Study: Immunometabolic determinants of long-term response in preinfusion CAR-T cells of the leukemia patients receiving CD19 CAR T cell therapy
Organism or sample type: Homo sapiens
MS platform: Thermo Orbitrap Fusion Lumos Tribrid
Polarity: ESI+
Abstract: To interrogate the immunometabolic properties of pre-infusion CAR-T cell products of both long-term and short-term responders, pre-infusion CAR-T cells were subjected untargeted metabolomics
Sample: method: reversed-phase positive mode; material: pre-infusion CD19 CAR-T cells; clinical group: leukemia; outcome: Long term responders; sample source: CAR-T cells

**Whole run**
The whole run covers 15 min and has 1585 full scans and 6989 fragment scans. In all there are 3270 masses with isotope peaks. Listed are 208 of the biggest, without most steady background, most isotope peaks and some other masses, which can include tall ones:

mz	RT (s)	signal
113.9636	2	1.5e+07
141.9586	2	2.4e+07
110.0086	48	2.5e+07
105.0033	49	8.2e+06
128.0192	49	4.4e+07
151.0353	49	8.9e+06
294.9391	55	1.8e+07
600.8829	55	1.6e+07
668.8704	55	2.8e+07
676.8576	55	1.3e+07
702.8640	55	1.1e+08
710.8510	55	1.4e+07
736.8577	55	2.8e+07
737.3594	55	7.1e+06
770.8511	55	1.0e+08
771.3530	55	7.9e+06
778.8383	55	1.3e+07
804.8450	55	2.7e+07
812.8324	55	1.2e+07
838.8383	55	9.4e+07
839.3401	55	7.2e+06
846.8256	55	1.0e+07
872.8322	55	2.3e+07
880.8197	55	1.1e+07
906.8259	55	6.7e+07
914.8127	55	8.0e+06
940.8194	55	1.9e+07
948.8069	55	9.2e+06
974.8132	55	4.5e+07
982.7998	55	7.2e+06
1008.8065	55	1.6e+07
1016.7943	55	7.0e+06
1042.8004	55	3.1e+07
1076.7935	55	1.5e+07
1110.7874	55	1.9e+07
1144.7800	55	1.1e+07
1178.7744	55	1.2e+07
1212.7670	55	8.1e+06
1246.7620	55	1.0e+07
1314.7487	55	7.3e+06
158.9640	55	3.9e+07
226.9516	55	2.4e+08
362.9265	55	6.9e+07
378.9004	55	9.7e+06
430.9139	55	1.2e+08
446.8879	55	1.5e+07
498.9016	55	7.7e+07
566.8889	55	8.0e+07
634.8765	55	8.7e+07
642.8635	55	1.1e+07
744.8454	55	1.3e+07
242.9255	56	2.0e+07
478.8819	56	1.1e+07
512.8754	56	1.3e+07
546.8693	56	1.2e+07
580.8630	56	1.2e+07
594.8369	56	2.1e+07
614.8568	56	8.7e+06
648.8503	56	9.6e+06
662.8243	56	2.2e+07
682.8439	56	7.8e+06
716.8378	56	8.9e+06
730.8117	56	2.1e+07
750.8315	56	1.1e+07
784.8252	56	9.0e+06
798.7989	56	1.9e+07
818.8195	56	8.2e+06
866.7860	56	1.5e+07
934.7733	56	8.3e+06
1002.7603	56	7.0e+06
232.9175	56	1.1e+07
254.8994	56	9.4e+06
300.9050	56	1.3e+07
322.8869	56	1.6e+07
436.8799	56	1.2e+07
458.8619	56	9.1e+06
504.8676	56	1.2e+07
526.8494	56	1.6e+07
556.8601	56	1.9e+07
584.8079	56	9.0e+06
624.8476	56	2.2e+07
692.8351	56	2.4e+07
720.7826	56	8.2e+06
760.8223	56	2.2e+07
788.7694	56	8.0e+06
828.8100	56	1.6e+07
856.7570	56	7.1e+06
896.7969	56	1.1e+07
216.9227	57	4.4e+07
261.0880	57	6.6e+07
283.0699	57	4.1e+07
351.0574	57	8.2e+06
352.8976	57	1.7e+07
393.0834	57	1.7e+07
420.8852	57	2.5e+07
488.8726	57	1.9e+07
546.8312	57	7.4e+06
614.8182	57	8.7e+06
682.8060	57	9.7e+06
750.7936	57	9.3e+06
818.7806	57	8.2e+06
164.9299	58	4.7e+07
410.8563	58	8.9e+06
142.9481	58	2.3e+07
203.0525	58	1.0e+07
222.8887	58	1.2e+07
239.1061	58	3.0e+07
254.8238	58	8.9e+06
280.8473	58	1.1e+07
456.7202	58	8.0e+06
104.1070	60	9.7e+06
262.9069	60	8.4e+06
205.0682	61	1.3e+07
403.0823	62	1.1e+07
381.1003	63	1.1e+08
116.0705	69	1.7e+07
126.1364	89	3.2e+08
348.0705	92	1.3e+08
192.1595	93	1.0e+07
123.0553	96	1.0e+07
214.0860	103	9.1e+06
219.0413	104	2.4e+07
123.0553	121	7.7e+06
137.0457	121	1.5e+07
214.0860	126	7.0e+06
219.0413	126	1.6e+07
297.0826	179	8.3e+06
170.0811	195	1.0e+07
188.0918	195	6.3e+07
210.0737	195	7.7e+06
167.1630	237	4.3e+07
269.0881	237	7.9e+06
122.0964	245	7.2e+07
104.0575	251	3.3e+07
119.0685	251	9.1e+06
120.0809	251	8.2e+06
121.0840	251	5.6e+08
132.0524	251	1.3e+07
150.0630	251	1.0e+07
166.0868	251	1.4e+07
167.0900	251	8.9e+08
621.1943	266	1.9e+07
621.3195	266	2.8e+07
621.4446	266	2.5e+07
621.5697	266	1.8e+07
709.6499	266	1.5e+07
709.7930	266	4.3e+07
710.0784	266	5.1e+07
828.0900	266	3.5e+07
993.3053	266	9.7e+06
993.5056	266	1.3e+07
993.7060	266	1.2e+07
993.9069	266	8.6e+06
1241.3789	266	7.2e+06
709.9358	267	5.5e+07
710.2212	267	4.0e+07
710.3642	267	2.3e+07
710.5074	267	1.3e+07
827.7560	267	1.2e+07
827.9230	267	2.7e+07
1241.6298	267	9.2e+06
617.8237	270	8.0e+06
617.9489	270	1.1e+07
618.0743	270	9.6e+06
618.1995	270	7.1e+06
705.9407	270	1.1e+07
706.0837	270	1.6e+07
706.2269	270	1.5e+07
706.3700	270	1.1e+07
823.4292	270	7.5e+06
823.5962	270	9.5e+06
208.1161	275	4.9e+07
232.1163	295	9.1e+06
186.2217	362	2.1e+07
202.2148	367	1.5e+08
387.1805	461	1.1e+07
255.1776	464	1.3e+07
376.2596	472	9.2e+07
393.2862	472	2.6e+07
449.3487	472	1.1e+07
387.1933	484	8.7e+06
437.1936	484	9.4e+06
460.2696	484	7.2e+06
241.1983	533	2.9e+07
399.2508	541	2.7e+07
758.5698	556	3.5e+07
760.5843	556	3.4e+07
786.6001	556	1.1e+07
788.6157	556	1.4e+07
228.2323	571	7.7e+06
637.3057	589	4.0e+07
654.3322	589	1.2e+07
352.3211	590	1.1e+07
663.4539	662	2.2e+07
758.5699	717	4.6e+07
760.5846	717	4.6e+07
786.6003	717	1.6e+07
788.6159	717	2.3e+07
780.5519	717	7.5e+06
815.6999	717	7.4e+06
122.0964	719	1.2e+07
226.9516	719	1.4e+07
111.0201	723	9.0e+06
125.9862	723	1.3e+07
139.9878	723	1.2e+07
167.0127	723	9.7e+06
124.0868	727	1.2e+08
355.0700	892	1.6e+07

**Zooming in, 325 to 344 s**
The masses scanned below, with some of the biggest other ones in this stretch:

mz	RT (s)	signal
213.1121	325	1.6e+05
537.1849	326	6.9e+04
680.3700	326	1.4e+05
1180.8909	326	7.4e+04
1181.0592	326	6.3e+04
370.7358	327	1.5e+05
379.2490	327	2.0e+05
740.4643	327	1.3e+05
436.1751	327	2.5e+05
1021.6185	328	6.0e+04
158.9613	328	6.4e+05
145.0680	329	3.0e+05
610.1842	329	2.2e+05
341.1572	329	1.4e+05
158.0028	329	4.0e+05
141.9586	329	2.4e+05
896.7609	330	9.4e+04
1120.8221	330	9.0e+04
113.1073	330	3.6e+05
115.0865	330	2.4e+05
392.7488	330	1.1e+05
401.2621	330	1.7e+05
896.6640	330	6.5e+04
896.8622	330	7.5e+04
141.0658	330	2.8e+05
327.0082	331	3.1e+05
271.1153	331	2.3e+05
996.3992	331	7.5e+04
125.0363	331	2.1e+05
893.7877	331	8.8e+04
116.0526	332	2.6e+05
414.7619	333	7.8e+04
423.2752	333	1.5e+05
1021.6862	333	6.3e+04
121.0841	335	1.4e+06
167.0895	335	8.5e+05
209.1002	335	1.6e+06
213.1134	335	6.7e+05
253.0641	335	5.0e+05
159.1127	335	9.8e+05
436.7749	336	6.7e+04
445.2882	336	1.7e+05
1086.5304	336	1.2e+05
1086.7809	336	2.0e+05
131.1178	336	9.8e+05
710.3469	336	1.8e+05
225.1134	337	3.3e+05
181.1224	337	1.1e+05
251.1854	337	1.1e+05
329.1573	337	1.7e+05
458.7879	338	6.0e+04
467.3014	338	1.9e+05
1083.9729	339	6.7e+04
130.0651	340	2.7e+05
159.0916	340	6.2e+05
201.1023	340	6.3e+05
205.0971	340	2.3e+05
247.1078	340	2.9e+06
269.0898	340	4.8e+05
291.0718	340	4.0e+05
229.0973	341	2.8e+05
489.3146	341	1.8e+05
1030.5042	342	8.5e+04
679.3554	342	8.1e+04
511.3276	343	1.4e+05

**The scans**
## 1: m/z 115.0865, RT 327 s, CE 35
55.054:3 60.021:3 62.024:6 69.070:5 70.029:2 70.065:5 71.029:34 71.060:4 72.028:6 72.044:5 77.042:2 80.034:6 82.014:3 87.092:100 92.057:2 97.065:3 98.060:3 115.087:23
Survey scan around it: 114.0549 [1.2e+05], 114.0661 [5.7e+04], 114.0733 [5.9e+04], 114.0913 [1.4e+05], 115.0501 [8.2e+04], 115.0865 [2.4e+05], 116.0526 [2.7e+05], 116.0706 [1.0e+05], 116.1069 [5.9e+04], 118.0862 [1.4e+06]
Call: C5H11N2O+; most likely C5H10N2O as [M+H]+. No structure assigned. Confidence 0.97.
Structure candidates for C5H10N2O [M+H]+, most likely first:
1-piperazinecarboxaldehyde, O=CN1CCNCC1 (31%)
other (69%)
Peak assignments:
70.065 C4H8N+ (CH3NO lost)
72.044 C3H6NO+ (C2H5N lost)
87.092 C4H11N2+ (CO lost)
115.087 precursor

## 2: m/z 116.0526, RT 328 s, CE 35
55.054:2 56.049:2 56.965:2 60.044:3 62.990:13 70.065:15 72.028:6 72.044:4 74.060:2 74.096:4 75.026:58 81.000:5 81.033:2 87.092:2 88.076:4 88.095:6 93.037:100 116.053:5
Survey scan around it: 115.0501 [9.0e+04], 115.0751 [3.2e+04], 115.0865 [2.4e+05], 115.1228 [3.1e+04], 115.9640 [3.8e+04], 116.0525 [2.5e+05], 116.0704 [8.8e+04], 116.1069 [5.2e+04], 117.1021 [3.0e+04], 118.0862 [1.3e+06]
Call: Likely aluminium adduct ion: AlC3H9N2O+. Confidence 0.74.

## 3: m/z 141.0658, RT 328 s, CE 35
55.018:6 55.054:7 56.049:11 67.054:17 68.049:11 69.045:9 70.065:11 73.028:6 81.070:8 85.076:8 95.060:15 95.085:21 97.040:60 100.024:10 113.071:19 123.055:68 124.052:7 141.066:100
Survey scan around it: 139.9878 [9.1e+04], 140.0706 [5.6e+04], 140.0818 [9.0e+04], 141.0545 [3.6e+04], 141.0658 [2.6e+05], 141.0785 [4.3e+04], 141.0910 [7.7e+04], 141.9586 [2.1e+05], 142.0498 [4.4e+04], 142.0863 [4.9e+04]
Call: The ion is C6H9N2O2+. Confidence 0.95.
Peak assignments:
55.018 C3H3O+ (C3H6N2O lost)
55.054 C4H7+ (C2H2N2O2 lost)
56.049 C3H6N+ (C3H3NO2 lost)
67.054 C5H7+ (CH2N2O2 lost)
68.049 C4H6N+ (C2H3NO2 lost)
69.045 C3H5N2+ (C3H4O2 lost)
70.065 C4H8N+ (C2HNO2 lost)
73.028 C3H5O2+ (C3H4N2 lost)
85.076 C4H9N2+ (C2O2 lost)
95.060 C5H7N2+ (CH2O2 lost)
97.040 C4H5N2O+ (C2H4O lost)
113.071 C5H9N2O+ (CO lost)
123.055 C6H7N2O+ (H2O lost)
141.066 precursor

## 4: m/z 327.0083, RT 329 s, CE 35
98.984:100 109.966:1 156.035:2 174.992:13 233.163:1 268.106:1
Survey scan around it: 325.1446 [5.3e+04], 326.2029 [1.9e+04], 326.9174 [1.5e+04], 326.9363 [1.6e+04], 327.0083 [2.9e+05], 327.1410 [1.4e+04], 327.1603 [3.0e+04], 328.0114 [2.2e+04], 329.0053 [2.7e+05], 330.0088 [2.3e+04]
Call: [M+H]+ of C9H18Cl3O4P; a weak lead is Tris(1-chloro-2-propyl)phosphate, CC(CCl)OP(=O)(OC(C)CCl)OC(C)CCl or something close to it. Confidence 0.56. Class: Organic phosphoric acids and derivatives.
Structure candidates for C9H18Cl3O4P [M+H]+, most likely first:
Tris(1-chloro-2-propyl)phosphate, CC(CCl)OP(=O)(OC(C)CCl)OC(C)CCl (22%)
Tris(2-chloropropyl) phosphate, CC(Cl)COP(=O)(OCC(C)Cl)OCC(C)Cl (13%)
other (65%)

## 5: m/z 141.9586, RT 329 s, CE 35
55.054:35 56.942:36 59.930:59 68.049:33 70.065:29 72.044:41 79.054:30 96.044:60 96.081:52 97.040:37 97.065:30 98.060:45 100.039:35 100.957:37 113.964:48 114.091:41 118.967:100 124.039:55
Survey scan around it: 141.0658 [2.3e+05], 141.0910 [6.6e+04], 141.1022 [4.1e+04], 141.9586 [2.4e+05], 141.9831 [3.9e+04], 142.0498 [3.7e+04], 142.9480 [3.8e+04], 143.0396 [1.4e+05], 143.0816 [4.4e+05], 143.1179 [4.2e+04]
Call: Neutral losses: CO to 113.964.

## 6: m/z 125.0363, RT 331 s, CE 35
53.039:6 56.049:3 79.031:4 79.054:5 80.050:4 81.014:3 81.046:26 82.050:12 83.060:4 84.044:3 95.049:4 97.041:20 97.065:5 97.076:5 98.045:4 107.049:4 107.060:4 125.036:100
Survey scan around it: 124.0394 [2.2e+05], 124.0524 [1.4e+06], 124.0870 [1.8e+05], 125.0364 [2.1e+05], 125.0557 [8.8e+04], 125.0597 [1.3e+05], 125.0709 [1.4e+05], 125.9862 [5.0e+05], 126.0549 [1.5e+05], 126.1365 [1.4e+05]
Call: The ion is C5H10KO+. Another ion of the same compound would help confirm this. The spectrum may be mixed.

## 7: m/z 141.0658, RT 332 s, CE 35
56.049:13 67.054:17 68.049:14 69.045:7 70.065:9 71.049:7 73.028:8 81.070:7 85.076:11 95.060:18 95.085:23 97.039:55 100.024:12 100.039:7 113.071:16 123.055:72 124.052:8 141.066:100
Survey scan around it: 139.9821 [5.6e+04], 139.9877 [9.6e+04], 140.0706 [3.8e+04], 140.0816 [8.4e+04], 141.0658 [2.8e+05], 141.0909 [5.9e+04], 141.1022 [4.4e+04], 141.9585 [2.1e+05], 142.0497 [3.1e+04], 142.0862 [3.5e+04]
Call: The ion is C6H9N2O2+. Confidence 0.95.
Peak assignments:
56.049 C3H6N+ (C3H3NO2 lost)
67.054 C5H7+ (CH2N2O2 lost)
68.049 C4H6N+ (C2H3NO2 lost)
69.045 C3H5N2+ (C3H4O2 lost)
70.065 C4H8N+ (C2HNO2 lost)
71.049 C4H7O+ (C2H2N2O lost)
73.028 C3H5O2+ (C3H4N2 lost)
85.076 C4H9N2+ (C2O2 lost)
95.060 C5H7N2+ (CH2O2 lost)
97.039 C4H5N2O+ (C2H4O lost)
100.039 C4H6NO2+ (C2H3N lost)
113.071 C5H9N2O+ (CO lost)
123.055 C6H7N2O+ (H2O lost)
141.066 precursor

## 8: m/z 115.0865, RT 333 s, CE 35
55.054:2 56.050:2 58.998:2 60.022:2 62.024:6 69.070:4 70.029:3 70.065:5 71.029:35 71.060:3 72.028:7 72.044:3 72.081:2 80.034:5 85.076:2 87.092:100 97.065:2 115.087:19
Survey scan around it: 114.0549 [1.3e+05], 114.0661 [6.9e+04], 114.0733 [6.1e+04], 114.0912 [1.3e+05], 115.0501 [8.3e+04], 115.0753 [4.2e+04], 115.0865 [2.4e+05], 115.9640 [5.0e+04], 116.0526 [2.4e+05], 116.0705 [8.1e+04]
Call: C5H11N2O+; most likely C5H10N2O as [M+H]+. No structure assigned. Confidence 0.97.
Structure candidates for C5H10N2O [M+H]+, most likely first:
1-piperazinecarboxaldehyde, O=CN1CCNCC1 (31%)
other (69%)
Peak assignments:
70.065 C4H8N+ (CH3NO lost)
87.092 C4H11N2+ (CO lost)
115.087 precursor

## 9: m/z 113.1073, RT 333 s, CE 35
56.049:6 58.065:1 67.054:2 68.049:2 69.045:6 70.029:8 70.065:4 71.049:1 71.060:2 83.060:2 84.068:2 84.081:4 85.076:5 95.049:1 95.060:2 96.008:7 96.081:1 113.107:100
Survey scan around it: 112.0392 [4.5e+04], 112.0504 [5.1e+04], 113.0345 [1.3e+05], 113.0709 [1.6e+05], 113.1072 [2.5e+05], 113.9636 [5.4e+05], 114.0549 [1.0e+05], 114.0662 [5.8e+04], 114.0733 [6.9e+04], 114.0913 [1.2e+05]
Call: The ion is C6H13N2+. Confidence 1.00. The spectrum may be mixed.
Peak assignments:
56.049 C3H6N+ (C3H7N lost)
58.065 C3H8N+ (C3H5N lost)
67.054 C5H7+ (CH6N2 lost)
68.049 C4H6N+ (C2H7N lost)
69.045 C3H5N2+ (C3H8 lost)
70.065 C4H8N+ (C2H5N lost)
71.060 C3H7N2+ (C3H6 lost)
83.060 C4H7N2+ (C2H6 lost)
84.081 C5H10N+ (CH3N lost)
85.076 C4H9N2+ (C2H4 lost)
96.081 C6H10N+ (NH3 lost)
113.107 precursor

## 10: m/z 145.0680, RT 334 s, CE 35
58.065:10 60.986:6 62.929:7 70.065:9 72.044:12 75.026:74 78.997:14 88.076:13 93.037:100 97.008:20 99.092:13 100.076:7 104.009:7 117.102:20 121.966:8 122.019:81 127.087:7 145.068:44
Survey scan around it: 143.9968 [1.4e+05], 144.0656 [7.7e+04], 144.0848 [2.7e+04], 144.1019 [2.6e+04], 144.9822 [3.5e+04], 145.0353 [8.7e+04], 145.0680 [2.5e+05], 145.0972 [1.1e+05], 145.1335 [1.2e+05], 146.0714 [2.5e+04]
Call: Low-mass fragments fit 99.092 C5H11N2+, 70.065 C4H8N+. The spectrum may be mixed.

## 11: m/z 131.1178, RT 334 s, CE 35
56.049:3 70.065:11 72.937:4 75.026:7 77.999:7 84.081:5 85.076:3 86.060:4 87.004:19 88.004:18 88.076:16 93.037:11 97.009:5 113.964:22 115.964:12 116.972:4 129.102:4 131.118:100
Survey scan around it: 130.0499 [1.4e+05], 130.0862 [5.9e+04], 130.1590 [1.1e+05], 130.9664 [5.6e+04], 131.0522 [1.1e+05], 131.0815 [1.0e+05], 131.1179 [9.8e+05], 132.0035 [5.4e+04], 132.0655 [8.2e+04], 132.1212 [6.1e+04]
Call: The ion is C6H15N2O+. May be an in-source fragment.

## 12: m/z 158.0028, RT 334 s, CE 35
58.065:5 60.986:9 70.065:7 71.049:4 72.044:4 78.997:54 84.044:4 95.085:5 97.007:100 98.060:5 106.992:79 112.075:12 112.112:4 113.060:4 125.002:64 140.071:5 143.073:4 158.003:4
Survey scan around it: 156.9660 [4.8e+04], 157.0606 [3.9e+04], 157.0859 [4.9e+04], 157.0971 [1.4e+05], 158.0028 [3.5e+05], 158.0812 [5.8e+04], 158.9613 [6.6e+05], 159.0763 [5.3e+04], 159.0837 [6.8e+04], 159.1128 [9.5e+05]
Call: No confident match or formula.

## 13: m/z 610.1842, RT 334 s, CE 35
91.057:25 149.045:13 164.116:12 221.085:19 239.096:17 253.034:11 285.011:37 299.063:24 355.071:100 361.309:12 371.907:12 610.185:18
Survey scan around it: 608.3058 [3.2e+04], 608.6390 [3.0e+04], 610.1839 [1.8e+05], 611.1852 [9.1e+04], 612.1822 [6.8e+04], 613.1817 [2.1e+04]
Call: Reads as siloxane background ion. Confidence 0.95.

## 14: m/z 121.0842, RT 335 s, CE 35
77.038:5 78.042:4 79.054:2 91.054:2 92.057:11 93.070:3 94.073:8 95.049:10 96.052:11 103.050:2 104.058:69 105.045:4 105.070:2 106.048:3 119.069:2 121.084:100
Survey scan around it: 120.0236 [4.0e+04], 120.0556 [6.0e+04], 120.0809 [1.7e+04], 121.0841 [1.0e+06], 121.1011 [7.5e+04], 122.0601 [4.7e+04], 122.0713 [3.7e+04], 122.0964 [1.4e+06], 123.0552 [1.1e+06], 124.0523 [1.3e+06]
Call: Neutral losses: NH3 to 104.058, HCN to 94.073.

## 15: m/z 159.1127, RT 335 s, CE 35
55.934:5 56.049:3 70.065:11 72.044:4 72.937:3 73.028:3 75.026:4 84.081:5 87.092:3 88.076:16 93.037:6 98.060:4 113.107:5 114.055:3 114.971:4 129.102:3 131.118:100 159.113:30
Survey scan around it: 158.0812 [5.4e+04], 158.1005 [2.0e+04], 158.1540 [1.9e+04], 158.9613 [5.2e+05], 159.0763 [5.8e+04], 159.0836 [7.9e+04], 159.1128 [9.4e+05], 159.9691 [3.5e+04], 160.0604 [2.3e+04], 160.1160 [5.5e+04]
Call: [M+H]+ of C7H14N2O2, probably 4-(2-hydroxyethyl)piperazine-1-carbaldehyde, O=CN1CCN(CCO)CC1. Confidence 0.73. Class: Diazinanes.
Structure candidates for C7H14N2O2 [M+H]+, most likely first:
4-(2-hydroxyethyl)piperazine-1-carbaldehyde, O=CN1CCN(CCO)CC1 (73%)
1-(2-hydroxyethyl)-3-methylpiperazin-2-one, CC1NCCN(CCO)C1=O (3%)
other (24%)
Peak assignments:
70.065 C4H8N+ (C3H7NO2 lost)
84.081 C5H10N+ (C2H5NO2 lost)
88.076 C4H10NO+ (C3H5NO lost)
98.060 C5H8NO+ (C2H7NO lost)
113.107 C6H13N2+ (CH2O2 lost)
131.118 C6H15N2O+ (CO lost)
159.113 precursor

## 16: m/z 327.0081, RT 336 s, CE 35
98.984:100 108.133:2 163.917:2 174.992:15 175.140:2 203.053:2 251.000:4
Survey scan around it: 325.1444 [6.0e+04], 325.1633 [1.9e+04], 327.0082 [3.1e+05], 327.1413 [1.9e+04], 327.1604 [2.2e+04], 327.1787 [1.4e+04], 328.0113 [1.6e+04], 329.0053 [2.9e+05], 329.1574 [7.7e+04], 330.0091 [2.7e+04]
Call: Ion formula probably C9H19Cl3O4P+. Confidence 0.88. Class: Organic phosphoric acids and derivatives.

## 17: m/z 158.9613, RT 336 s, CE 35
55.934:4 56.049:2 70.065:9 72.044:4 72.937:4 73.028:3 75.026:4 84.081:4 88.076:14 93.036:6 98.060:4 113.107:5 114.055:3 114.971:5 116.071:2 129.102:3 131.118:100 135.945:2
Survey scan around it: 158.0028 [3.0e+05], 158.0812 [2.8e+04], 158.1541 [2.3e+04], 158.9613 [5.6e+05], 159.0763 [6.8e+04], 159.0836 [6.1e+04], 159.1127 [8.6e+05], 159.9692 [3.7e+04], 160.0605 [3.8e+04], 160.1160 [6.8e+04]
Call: Reads as salt cluster ion. This scan alone may not settle the call. Confidence 0.95. The spectrum may be mixed.

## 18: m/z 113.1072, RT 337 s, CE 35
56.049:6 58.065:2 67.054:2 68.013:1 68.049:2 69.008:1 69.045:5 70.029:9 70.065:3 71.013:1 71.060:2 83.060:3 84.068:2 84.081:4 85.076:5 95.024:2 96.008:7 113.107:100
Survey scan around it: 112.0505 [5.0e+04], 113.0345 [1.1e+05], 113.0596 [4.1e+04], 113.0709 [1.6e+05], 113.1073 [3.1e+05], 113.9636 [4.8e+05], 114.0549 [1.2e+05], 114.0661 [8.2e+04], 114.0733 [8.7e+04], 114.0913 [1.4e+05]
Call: The ion is C6H13N2+. Confidence 1.00. The spectrum may be mixed.
Peak assignments:
56.049 C3H6N+ (C3H7N lost)
58.065 C3H8N+ (C3H5N lost)
67.054 C5H7+ (CH6N2 lost)
68.049 C4H6N+ (C2H7N lost)
69.045 C3H5N2+ (C3H8 lost)
70.065 C4H8N+ (C2H5N lost)
71.060 C3H7N2+ (C3H6 lost)
83.060 C4H7N2+ (C2H6 lost)
84.081 C5H10N+ (CH3N lost)
85.076 C4H9N2+ (C2H4 lost)
113.107 precursor

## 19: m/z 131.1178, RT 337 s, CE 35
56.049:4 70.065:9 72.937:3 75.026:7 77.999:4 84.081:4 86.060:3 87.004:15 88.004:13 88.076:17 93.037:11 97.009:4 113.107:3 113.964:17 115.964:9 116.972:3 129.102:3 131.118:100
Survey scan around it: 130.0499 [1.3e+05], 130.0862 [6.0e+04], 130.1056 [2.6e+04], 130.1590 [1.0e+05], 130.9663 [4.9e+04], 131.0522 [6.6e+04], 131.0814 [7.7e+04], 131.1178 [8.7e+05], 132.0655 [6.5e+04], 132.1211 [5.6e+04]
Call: The ion is C6H15N2O+. May be an in-source fragment.

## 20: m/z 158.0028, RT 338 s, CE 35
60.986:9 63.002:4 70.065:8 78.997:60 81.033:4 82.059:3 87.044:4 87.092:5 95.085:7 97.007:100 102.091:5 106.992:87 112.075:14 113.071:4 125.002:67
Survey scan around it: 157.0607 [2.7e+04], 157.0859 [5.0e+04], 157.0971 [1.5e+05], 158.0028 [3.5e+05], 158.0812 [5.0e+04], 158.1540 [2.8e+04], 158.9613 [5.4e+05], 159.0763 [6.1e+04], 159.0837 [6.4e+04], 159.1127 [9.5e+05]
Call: Unknown.

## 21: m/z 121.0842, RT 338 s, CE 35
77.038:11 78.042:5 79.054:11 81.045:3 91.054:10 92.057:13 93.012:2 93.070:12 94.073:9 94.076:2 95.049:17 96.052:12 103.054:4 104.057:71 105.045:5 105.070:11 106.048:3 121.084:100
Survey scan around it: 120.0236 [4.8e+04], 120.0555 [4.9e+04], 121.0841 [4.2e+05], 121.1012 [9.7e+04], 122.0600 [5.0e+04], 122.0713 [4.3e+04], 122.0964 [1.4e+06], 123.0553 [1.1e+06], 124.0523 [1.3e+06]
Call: Neutral losses: NH3 to 104.057, HCN to 94.073.

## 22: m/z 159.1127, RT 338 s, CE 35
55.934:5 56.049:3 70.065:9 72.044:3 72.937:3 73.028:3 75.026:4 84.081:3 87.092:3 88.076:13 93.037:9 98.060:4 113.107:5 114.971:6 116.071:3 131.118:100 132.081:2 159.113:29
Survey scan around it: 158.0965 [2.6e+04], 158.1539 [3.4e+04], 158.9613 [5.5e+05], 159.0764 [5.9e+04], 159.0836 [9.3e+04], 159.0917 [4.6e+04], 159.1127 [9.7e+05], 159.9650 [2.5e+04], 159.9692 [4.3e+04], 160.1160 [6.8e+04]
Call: [M+H]+ of C7H14N2O2, probably 4-(2-hydroxyethyl)piperazine-1-carbaldehyde, O=CN1CCN(CCO)CC1. Confidence 0.72. Class: Diazinanes.
Structure candidates for C7H14N2O2 [M+H]+, most likely first:
4-(2-hydroxyethyl)piperazine-1-carbaldehyde, O=CN1CCN(CCO)CC1 (72%)
1-(2-hydroxyethyl)-3-methylpiperazin-2-one, CC1NCCN(CCO)C1=O (3%)
other (25%)
Peak assignments:
70.065 C4H8N+ (C3H7NO2 lost)
88.076 C4H10NO+ (C3H5NO lost)
113.107 C6H13N2+ (CH2O2 lost)
131.118 C6H15N2O+ (CO lost)
159.113 precursor

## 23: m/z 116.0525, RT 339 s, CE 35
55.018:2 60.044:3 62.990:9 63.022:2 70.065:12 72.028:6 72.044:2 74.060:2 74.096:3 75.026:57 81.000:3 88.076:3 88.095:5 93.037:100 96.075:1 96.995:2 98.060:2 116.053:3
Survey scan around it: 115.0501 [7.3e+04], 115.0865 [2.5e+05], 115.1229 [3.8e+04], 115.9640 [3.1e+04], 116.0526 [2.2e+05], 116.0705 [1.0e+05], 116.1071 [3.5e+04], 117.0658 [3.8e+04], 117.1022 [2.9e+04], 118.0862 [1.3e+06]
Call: Likely aluminium adduct ion: AlC3H9N2O+. Confidence 0.74.

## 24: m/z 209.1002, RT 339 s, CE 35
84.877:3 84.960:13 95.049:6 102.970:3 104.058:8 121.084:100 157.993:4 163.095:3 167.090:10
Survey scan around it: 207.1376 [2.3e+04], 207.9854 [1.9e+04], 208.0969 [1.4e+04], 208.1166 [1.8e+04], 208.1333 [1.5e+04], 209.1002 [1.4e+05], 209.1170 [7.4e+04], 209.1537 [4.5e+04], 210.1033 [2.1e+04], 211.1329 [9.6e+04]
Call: Neutral losses: C2H2O to 167.090. Low-mass fragments fit 95.049 C6H7O+.

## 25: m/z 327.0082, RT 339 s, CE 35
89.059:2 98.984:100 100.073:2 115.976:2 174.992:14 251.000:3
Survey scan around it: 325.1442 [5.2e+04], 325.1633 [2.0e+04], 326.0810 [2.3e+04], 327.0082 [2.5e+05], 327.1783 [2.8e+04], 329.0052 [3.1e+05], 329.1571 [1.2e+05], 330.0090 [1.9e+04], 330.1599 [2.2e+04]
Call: Ion formula probably C9H19Cl3O4P+. This scan alone may not settle the call. Confidence 0.78.
Structure candidates for C9H18Cl3O4P [M+H]+, most likely first:
Tris(2-chloropropyl) phosphate, CC(Cl)COP(=O)(OCC(C)Cl)OCC(C)Cl (28%)
Tris(1-chloro-2-propyl)phosphate, CC(CCl)OP(=O)(OC(C)CCl)OC(C)CCl (12%)
bis(1-chloropropan-2-yl) 2-chloropropyl phosphate, CC(Cl)COP(=O)(OC(C)CCl)OC(C)CCl (4%)
1-chloropropan-2-yl bis(2-chloropropyl) phosphate, CC(Cl)COP(=O)(OCC(C)Cl)OC(C)CCl (3%)
Tris(3-chloropropyl) phosphate, O=P(OCCCCl)(OCCCCl)OCCCCl (3%)
other (50%)

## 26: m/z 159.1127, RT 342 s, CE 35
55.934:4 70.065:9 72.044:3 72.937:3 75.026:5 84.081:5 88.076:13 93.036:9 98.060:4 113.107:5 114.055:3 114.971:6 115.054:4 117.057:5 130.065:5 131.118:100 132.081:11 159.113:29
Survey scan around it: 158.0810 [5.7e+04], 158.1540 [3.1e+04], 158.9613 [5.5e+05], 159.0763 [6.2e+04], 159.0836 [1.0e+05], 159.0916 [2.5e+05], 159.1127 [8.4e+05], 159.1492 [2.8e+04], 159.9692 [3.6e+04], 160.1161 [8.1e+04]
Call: [M+H]+ of C7H14N2O2, probably 4-(2-hydroxyethyl)piperazine-1-carbaldehyde, O=CN1CCN(CCO)CC1. Confidence 0.71. Class: Diazinanes. The spectrum may be mixed.
Structure candidates for C7H14N2O2 [M+H]+, most likely first:
4-(2-hydroxyethyl)piperazine-1-carbaldehyde, O=CN1CCN(CCO)CC1 (71%)
1-(2-hydroxyethyl)-3-methylpiperazin-2-one, CC1NCCN(CCO)C1=O (3%)
other (26%)
Peak assignments:
70.065 C4H8N+ (C3H7NO2 lost)
84.081 C5H10N+ (C2H5NO2 lost)
88.076 C4H10NO+ (C3H5NO lost)
113.107 C6H13N2+ (CH2O2 lost)
131.118 C6H15N2O+ (CO lost)
159.113 precursor

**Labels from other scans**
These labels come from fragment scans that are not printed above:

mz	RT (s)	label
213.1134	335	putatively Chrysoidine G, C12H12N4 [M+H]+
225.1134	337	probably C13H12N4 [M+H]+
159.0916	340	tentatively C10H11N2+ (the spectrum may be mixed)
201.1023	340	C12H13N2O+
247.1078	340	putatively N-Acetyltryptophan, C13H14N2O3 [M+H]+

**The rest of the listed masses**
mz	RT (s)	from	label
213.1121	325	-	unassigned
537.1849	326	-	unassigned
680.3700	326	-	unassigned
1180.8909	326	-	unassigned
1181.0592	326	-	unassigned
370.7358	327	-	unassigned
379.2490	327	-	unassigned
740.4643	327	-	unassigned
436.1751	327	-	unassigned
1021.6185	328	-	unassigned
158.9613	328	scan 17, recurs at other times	probably a salt cluster ion (perhaps background, or a peak's tail)
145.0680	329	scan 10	unassigned
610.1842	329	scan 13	probably a siloxane background ion
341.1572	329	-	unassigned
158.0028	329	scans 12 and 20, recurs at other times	unassigned (perhaps background, or a peak's tail)
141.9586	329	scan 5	unassigned
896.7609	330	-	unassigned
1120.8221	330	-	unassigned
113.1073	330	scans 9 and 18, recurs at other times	C6H13N2+ (the spectrum may be mixed) (perhaps background, or a peak's tail)
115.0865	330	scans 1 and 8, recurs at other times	probably C5H10N2O [M+H]+ (perhaps background, or a peak's tail)
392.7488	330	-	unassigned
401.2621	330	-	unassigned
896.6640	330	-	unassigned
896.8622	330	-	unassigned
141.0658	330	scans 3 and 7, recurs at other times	C6H9N2O2+ (perhaps background, or a peak's tail)
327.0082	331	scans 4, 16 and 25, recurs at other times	tentatively Tris(1-chloro-2-propyl)phosphate or an isomer, C9H18Cl3O4P [M+H]+, usually a lab contaminant (perhaps background, or a peak's tail)
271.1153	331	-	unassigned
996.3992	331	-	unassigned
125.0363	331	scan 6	probably C5H10KO+ (the spectrum may be mixed)
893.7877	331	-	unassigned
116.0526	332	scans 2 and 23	probably an aluminium adduct ion
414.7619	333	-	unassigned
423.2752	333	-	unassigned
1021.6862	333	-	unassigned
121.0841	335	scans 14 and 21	unassigned
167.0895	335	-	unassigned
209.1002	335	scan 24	unassigned
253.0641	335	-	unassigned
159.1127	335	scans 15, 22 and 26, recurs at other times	likely 4-(2-hydroxyethyl)piperazine-1-carbaldehyde, C7H14N2O2 [M+H]+, usually a lab contaminant (perhaps background, or a peak's tail)
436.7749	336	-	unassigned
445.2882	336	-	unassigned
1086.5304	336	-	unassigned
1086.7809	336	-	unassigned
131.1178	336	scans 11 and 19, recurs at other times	probably C6H15N2O+ (perhaps background, or a peak's tail)
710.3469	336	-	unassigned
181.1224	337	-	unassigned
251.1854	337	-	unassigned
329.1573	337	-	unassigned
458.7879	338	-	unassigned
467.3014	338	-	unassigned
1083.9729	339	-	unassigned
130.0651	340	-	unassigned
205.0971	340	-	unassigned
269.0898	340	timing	probably [M+Na]+ of the molecule that gives 247.1078 (putatively N-Acetyltryptophan)
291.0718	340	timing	probably [M+2Na-H]+ of the molecule that gives 247.1078 (putatively N-Acetyltryptophan)
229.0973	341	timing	probably [M+H-H2O]+ of the molecule that gives 247.1078 (putatively N-Acetyltryptophan)
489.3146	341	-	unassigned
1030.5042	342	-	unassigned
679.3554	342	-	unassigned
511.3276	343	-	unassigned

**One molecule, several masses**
- At 340 s, 4 masses probably come from one molecule, putatively N-Acetyltryptophan (C13H14N2O3): 247.1078 [M+H]+, 269.0898 [M+Na]+, 229.0973 [M+H-H2O]+ and 291.0718 [M+2Na-H]+.